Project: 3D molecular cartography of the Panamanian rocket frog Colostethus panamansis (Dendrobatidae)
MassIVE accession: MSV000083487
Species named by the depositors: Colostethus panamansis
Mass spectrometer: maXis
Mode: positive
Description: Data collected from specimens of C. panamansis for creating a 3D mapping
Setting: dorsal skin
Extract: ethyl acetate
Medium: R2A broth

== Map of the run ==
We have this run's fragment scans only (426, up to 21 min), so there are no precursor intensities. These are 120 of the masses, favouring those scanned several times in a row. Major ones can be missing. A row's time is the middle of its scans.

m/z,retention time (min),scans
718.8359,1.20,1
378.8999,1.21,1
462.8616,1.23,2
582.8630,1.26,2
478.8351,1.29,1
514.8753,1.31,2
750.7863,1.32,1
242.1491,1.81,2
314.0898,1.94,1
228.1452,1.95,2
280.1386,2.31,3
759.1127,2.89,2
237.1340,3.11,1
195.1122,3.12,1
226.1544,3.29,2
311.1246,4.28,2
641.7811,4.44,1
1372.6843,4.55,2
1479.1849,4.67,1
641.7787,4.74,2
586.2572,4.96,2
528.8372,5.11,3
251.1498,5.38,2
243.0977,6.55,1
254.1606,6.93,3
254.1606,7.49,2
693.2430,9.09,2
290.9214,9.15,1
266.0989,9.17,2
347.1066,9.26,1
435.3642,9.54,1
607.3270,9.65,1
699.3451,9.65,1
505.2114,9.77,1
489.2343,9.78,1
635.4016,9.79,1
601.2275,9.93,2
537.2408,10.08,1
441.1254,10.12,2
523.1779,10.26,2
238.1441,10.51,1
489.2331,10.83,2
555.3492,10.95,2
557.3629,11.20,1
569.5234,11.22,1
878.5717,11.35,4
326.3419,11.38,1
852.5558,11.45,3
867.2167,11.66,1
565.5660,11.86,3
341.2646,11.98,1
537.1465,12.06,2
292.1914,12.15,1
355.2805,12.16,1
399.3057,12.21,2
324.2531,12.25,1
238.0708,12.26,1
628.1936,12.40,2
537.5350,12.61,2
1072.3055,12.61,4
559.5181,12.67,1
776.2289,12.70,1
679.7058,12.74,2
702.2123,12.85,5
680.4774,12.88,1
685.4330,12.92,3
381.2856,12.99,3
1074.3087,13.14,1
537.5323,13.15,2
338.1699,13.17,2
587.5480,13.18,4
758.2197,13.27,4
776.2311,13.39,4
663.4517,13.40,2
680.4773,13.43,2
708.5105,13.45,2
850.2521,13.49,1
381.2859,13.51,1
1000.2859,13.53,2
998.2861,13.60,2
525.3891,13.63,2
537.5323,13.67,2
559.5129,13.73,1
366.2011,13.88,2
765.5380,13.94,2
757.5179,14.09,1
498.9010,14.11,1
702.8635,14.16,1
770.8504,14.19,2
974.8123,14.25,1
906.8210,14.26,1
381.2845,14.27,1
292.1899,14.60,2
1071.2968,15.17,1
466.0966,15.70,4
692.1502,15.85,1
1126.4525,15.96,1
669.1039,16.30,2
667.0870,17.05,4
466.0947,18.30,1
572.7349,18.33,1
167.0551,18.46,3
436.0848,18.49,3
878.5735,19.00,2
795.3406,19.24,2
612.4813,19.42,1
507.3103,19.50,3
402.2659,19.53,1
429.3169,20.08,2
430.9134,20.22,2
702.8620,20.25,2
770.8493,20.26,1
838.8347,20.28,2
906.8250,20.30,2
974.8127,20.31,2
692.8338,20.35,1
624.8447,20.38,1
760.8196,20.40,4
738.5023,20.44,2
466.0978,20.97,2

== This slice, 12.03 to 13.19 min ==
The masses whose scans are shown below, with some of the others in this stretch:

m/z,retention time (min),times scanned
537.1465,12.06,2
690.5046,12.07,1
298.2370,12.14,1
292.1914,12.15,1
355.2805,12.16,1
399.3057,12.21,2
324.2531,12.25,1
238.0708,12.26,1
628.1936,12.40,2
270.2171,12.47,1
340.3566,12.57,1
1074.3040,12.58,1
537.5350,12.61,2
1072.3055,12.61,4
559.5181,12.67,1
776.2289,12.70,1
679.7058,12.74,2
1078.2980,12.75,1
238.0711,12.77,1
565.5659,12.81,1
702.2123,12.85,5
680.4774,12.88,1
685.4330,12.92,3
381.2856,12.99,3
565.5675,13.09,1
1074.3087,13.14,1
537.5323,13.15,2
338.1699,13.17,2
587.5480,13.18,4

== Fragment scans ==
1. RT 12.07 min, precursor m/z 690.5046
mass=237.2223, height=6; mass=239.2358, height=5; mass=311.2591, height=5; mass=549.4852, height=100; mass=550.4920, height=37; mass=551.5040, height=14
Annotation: PE 32:1, C37H72NO8P, [M+H]+; phosphatidylethanolamine by its class-specific fragments. Only the total of carbons and double bonds is known.
Peaks:
m/z 551.5040 C35H67O4+ (loss of C2H6NO4P)
m/z 550.4920 C31H69NO4P+ (loss of C6H4O4)
m/z 549.4852 C35H65O4+ (loss of C2H8NO4P)
m/z 311.2591 C19H35O3+
m/z 239.2358 C16H31O+
m/z 237.2223 C16H29O+

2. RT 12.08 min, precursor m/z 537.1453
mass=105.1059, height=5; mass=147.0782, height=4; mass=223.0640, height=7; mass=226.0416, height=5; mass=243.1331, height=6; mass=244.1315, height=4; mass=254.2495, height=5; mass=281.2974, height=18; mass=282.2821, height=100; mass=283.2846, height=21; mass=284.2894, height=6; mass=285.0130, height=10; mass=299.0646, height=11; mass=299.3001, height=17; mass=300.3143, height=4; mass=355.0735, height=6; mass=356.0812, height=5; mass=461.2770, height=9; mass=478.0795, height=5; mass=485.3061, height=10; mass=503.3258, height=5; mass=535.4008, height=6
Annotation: Likely siloxane background ion. This scan alone may not settle the call.

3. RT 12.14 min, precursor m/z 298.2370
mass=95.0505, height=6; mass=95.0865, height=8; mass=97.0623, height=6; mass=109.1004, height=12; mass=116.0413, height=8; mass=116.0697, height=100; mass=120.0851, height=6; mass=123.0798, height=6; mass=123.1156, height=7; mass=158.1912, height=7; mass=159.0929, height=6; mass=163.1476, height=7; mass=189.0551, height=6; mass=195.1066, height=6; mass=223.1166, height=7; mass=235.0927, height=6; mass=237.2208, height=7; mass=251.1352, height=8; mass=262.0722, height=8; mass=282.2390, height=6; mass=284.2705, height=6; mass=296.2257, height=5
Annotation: C17H32NO3+; most likely C17H31NO3 as [M+H]+. No structure assigned.
Peaks:
m/z 237.2208 C16H29O+ (loss of CH3NO2)
m/z 163.1476 C12H19+ (loss of C5H13NO3)
m/z 158.1912 C10H24N+ (loss of C7H8O3)
m/z 123.1156 C9H15+ (loss of C8H17NO3)
m/z 123.0798 C8H11O+ (loss of C9H21NO2)
m/z 116.0697 C5H10NO2+ (loss of C12H22O)
m/z 109.1004 C8H13+ (loss of C9H19NO3)
m/z 95.0865 C7H11+
m/z 95.0505 C6H7O+

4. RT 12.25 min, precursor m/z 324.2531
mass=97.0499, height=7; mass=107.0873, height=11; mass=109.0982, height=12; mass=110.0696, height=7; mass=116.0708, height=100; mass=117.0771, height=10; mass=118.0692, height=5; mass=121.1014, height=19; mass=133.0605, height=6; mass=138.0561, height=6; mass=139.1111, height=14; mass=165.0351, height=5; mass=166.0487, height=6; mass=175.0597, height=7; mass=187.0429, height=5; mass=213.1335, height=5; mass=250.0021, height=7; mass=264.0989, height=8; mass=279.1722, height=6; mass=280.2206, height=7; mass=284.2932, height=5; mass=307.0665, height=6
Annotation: Tentative composition C19H34NO3+.
Peaks:
m/z 139.1111 C9H15O+ (loss of C10H19NO2)
m/z 138.0561 C7H8NO2+ (loss of C12H26O)
m/z 121.1014 C9H13+
m/z 116.0708 C5H10NO2+
m/z 107.0873 C8H11+

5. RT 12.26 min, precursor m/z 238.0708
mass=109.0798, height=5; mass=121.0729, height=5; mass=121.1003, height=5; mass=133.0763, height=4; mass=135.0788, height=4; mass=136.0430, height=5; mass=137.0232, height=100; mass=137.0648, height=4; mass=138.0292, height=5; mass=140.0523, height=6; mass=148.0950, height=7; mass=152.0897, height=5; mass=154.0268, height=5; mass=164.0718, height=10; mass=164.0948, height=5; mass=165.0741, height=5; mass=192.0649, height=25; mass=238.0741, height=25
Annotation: Neutral losses: CH2O2 to 192.0649, C2H2O3 to 164.0718. By mass alone: 148.0950 C6H14NO3+. No formula scored well. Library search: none.

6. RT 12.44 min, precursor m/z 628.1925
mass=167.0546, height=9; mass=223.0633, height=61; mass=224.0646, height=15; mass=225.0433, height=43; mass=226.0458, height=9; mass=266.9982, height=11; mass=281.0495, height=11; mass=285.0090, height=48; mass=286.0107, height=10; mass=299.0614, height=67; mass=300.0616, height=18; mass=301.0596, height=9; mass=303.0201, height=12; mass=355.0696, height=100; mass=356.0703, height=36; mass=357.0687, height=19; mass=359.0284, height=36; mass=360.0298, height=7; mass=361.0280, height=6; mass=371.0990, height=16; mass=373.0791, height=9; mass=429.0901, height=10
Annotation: Level 4: C27H34NO16+.
Peaks:
m/z 429.0901 C14H21O15+ (loss of C13H13NO)
m/z 371.0990 C16H19O10+
m/z 357.0687 C11H17O13+
m/z 299.0614 C9H15O11+
m/z 285.0090 C7H9O12+
m/z 281.0495 C9H13O10+
m/z 266.9982 C7H7O11+
m/z 167.0546 C5H11O6+

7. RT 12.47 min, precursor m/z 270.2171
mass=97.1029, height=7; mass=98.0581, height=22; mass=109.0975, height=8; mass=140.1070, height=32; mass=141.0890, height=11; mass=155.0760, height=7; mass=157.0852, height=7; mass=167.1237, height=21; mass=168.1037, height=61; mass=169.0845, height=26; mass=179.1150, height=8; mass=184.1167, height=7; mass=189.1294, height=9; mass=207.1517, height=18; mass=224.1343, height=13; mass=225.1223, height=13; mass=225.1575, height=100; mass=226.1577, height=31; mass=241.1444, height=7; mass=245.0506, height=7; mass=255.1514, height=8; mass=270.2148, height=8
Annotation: Tentative composition C14H28N3O2+.
Peaks:
m/z 270.2148 C14H28N3O2+ precursor
m/z 226.1577 C11H20N3O2+ (loss of C3H8)
m/z 225.1575 C12H21N2O2+ (loss of C2H7N)
m/z 207.1517 C12H19N2O+
m/z 168.1037 C9H14NO2+ (loss of C5H14N2)
m/z 140.1070 C8H14NO+ (loss of C6H14N2O)
m/z 97.1029 C7H13+ (loss of C7H15N3O2)

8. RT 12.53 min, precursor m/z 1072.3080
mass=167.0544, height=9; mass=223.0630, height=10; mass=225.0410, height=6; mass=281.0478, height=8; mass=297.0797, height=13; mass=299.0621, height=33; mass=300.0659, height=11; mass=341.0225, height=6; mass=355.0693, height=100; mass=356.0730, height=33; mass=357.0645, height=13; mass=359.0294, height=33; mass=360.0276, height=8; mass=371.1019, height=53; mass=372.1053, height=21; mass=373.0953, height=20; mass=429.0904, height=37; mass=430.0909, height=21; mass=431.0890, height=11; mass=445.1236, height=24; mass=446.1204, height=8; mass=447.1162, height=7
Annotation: Likely siloxane background ion. This scan alone may not settle the call.

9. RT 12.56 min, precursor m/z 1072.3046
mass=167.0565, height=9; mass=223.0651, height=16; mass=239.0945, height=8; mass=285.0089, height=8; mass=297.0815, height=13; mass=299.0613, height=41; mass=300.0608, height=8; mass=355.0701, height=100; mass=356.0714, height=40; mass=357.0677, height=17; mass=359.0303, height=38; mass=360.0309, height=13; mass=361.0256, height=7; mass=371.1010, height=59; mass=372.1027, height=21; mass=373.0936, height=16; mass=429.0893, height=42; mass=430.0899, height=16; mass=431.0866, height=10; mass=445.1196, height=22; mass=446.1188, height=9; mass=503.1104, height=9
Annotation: Likely siloxane background ion.

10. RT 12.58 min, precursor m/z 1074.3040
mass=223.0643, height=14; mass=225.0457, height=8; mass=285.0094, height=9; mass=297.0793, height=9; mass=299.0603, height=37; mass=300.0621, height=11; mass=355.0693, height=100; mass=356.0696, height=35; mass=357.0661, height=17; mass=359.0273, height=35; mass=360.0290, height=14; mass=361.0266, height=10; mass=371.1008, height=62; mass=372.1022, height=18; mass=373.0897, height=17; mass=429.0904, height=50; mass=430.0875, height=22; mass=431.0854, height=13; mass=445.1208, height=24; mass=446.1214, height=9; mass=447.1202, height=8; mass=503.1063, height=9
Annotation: Likely siloxane background ion.

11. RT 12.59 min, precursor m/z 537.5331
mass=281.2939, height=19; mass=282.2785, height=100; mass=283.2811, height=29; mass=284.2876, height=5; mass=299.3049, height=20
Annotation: Tentatively N-[2-(hexadecanoylamino)ethyl]hexadecanamide, CCCCCCCCCCCCCCCC(=O)NCCNC(=O)CCCCCCCCCCCCCCC or a related isomer (C34H68N2O2, [M+H]+). This scan alone may not settle the call.
Peaks:
m/z 299.3049 C18H39N2O+
m/z 282.2785 C18H36NO+
m/z 281.2939 C18H37N2+

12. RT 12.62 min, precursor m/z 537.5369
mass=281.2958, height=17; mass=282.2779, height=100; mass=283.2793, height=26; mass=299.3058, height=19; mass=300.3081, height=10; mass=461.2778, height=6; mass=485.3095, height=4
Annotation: Tentatively N-[2-(hexadecanoylamino)ethyl]hexadecanamide, CCCCCCCCCCCCCCCC(=O)NCCNC(=O)CCCCCCCCCCCCCCC or a related isomer (C34H68N2O2, [M+H]+). This scan alone may not settle the call.
Peaks:
m/z 299.3058 C18H39N2O+
m/z 282.2779 C18H36NO+
m/z 281.2958 C18H37N2+

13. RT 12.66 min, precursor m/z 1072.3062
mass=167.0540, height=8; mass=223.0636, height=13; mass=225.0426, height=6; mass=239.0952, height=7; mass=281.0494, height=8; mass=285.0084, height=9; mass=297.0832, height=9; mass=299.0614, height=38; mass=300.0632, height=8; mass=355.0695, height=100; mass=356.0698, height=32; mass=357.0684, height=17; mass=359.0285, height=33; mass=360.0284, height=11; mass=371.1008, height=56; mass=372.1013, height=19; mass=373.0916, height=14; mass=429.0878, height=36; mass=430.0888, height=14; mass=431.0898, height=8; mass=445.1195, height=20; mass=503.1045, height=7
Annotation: Likely siloxane background ion.

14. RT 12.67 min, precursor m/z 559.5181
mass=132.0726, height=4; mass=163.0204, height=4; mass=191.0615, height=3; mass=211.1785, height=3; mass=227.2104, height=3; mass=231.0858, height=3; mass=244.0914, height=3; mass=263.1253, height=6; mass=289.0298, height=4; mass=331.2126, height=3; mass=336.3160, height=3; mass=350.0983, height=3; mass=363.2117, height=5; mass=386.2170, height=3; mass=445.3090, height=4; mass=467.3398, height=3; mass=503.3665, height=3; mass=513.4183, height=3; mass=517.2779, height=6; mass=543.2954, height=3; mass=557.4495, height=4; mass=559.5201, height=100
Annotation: Appears at about the same time as scan 11, and together they fit one molecule, C34H68N2O2, as [M+H]+ there and [M+Na]+ here. That would make the ion C34H68N2NaO2+.

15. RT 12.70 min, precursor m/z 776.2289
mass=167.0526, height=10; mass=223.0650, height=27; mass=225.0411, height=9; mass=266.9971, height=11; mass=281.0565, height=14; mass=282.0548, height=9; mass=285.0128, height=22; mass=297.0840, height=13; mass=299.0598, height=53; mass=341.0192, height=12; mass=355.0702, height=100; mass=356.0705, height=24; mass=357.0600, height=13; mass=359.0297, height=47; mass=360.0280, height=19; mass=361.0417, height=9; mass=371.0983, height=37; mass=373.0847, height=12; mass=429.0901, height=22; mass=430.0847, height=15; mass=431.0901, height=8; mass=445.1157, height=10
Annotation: Likely siloxane background ion.

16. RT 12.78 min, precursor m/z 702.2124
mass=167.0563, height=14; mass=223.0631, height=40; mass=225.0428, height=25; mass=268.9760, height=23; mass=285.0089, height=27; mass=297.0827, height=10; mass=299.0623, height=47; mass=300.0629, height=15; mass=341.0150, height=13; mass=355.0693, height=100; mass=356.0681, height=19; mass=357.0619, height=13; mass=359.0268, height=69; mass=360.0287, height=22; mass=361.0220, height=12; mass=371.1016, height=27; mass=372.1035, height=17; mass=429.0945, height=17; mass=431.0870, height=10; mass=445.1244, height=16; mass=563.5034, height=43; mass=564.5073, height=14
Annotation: Likely siloxane background ion.

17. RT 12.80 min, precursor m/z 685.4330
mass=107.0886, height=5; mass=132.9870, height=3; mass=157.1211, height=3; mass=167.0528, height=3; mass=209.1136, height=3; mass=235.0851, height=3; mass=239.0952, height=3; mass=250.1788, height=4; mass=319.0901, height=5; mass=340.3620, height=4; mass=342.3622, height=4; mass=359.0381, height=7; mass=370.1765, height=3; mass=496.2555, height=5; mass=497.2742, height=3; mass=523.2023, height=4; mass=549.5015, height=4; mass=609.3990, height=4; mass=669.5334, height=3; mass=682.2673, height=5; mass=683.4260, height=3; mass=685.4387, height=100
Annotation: Tentative composition C42H63NaO4P+. Another ion of the same compound would help confirm this.

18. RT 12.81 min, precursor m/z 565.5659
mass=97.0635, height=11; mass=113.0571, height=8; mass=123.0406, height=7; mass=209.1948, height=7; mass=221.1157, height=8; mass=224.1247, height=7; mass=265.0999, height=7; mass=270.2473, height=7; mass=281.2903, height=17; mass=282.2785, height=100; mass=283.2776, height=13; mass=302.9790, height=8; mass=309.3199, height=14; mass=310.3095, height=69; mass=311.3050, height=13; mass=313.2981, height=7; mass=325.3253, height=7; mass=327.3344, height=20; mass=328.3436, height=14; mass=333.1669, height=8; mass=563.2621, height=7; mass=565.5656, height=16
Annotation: Tentative composition C36H73N2O2+.
Possible structures for C36H72N2O2 [M+H]+ (probability):
N-[2-(hexadecanoylamino)ethyl]octadecanamide, CCCCCCCCCCCCCCCCCC(=O)NCCNC(=O)CCCCCCCCCCCCCCC: 0.20
N-[4-(hexadecanoylamino)butyl]hexadecanamide, CCCCCCCCCCCCCCCC(=O)NCCCCNC(=O)CCCCCCCCCCCCCCC: 0.08
none of these: 0.72
Peaks:
m/z 565.5656 C36H73N2O2+ precursor
m/z 327.3344 C20H43N2O+
m/z 311.3050 C19H39N2O+
m/z 310.3095 C20H40NO+
m/z 283.2776 C17H35N2O+
m/z 282.2785 C18H36NO+
m/z 97.0635 C6H9O+

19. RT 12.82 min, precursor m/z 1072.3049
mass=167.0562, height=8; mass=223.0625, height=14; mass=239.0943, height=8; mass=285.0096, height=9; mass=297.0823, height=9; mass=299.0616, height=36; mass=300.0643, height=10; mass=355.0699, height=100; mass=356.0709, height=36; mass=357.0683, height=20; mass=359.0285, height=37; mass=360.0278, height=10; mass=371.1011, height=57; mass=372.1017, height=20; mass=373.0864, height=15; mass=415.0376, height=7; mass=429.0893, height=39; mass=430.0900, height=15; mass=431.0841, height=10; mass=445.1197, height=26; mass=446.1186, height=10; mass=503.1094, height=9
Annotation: Likely siloxane background ion.

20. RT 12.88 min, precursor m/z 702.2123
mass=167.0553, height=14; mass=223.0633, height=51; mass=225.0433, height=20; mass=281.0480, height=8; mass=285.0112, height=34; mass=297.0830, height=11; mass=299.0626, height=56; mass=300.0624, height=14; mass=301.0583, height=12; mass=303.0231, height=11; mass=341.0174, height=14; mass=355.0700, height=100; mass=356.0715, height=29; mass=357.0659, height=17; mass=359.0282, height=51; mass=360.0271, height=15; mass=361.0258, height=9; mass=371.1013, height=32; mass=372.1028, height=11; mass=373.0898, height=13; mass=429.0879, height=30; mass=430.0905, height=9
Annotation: Likely siloxane background ion.

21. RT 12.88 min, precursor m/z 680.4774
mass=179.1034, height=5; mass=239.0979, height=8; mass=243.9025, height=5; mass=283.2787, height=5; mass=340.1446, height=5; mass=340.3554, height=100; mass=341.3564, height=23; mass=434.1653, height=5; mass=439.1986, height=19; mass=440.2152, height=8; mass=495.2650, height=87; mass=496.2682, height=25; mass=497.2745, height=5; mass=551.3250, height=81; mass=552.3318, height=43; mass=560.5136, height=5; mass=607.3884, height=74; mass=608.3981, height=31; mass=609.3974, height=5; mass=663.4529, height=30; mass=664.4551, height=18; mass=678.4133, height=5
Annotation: Tentative composition C42H67NO4P+.
Peaks:
m/z 664.4551 C41H63NO4P+ (loss of CH4)
m/z 663.4529 C42H64O4P+ (loss of NH3)
m/z 607.3884 C38H56O4P+ (loss of C4H11N)
m/z 560.5136 C40H66N+ (loss of C2HO4P)
m/z 551.3250 C34H48O4P+ (loss of C8H19N)
m/z 495.2650 C30H40O4P+ (loss of C12H27N)
m/z 439.1986 C26H32O4P+
m/z 340.3554 C22H46NO+

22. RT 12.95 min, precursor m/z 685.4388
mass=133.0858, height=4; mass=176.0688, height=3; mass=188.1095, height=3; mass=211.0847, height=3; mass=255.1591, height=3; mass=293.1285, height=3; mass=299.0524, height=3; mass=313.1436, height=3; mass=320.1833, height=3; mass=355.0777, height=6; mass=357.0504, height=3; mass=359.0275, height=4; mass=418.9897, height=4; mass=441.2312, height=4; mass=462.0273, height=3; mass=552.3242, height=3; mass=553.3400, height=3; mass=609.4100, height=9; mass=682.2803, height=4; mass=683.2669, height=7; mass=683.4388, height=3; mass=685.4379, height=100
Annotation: Tentative composition C42H63NaO4P+. Another ion of the same compound would help confirm this.

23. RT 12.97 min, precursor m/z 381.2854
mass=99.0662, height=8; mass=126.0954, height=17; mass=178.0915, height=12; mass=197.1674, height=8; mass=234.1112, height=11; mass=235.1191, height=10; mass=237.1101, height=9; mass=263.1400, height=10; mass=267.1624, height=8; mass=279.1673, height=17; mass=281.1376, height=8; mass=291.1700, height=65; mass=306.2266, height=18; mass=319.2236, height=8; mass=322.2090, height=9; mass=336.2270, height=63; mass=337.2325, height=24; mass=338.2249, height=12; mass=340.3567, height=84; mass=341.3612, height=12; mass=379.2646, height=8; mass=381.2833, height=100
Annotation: Tentative composition C20H37N4O3+. This scan alone may not settle the call.

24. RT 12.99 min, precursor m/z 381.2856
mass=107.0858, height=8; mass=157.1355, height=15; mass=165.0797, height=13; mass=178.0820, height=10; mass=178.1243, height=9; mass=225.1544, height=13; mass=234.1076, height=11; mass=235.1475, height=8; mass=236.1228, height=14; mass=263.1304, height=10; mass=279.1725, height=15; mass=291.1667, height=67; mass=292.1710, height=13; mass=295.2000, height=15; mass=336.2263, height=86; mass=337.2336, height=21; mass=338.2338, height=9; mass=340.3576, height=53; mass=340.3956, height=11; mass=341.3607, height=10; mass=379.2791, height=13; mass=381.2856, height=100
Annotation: Tentative composition C20H37N4O3+. This scan alone may not settle the call.

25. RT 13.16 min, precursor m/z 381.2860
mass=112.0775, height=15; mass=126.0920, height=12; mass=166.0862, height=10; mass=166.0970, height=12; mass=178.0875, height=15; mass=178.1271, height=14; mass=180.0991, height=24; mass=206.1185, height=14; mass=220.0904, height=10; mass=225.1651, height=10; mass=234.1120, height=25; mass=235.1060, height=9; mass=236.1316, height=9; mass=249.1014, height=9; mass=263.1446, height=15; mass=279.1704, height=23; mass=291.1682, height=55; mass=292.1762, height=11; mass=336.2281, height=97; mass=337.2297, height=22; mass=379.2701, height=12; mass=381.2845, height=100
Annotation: C20H37N4O3+; most likely C20H36N4O3 as [M+H]+. No structure assigned.
Peaks:
m/z 381.2845 C20H37N4O3+ precursor
m/z 336.2281 C18H30N3O3+ (loss of C2H7N)
m/z 279.1704 C15H23N2O3+ (loss of C5H14N2)
m/z 225.1651 C17H21+
m/z 206.1185 C12H16NO2+ (loss of C8H21N3O)
m/z 178.0875 C10H12NO2+
m/z 166.0970 C8H12N3O+
m/z 166.0862 C9H12NO2+
m/z 126.0920 C7H12NO+
m/z 112.0775 C6H10NO+

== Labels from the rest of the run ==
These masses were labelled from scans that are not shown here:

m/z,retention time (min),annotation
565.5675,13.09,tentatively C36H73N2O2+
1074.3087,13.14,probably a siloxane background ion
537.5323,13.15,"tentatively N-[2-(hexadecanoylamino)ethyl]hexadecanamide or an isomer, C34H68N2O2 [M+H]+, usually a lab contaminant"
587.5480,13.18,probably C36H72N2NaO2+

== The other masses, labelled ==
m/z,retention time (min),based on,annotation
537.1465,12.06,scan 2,probably a siloxane background ion
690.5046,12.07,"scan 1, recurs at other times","PE 32:1, C37H72NO8P [M+H]+ (perhaps background, or a peak's tail)"
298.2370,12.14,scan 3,probably C17H31NO3 [M+H]+
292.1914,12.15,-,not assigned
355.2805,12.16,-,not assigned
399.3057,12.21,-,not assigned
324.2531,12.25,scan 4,tentatively C19H34NO3+
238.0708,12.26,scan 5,not assigned
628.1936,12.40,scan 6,C27H34NO16+
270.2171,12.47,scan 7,tentatively C14H28N3O2+
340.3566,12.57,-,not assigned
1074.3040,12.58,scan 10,probably a siloxane background ion
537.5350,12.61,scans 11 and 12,"tentatively N-[2-(hexadecanoylamino)ethyl]hexadecanamide or an isomer, C34H68N2O2 [M+H]+, usually a lab contaminant"
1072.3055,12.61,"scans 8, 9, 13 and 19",probably a siloxane background ion
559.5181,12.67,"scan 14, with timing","probably [M+Na]+ of the molecule that gives 537.5350 (tentatively N-[2-(hexadecanoylamino)ethyl]hexadecanamide or an isomer), usually a lab contaminant"
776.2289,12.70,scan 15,probably a siloxane background ion
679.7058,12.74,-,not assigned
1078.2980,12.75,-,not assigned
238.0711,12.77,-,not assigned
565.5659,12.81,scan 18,tentatively C36H73N2O2+
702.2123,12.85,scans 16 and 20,probably a siloxane background ion
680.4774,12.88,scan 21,tentatively C42H67NO4P+
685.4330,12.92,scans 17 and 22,tentatively C42H63NaO4P+
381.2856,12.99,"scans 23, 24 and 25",probably C20H36N4O3 [M+H]+
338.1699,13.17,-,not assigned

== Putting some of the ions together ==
- At 12.61 min, 2 masses probably come from one molecule, tentatively N-[2-(hexadecanoylamino)ethyl]hexadecanamide or an isomer (C34H68N2O2), usually a lab contaminant: 537.5350 [M+H]+ and 559.5181 [M+Na]+.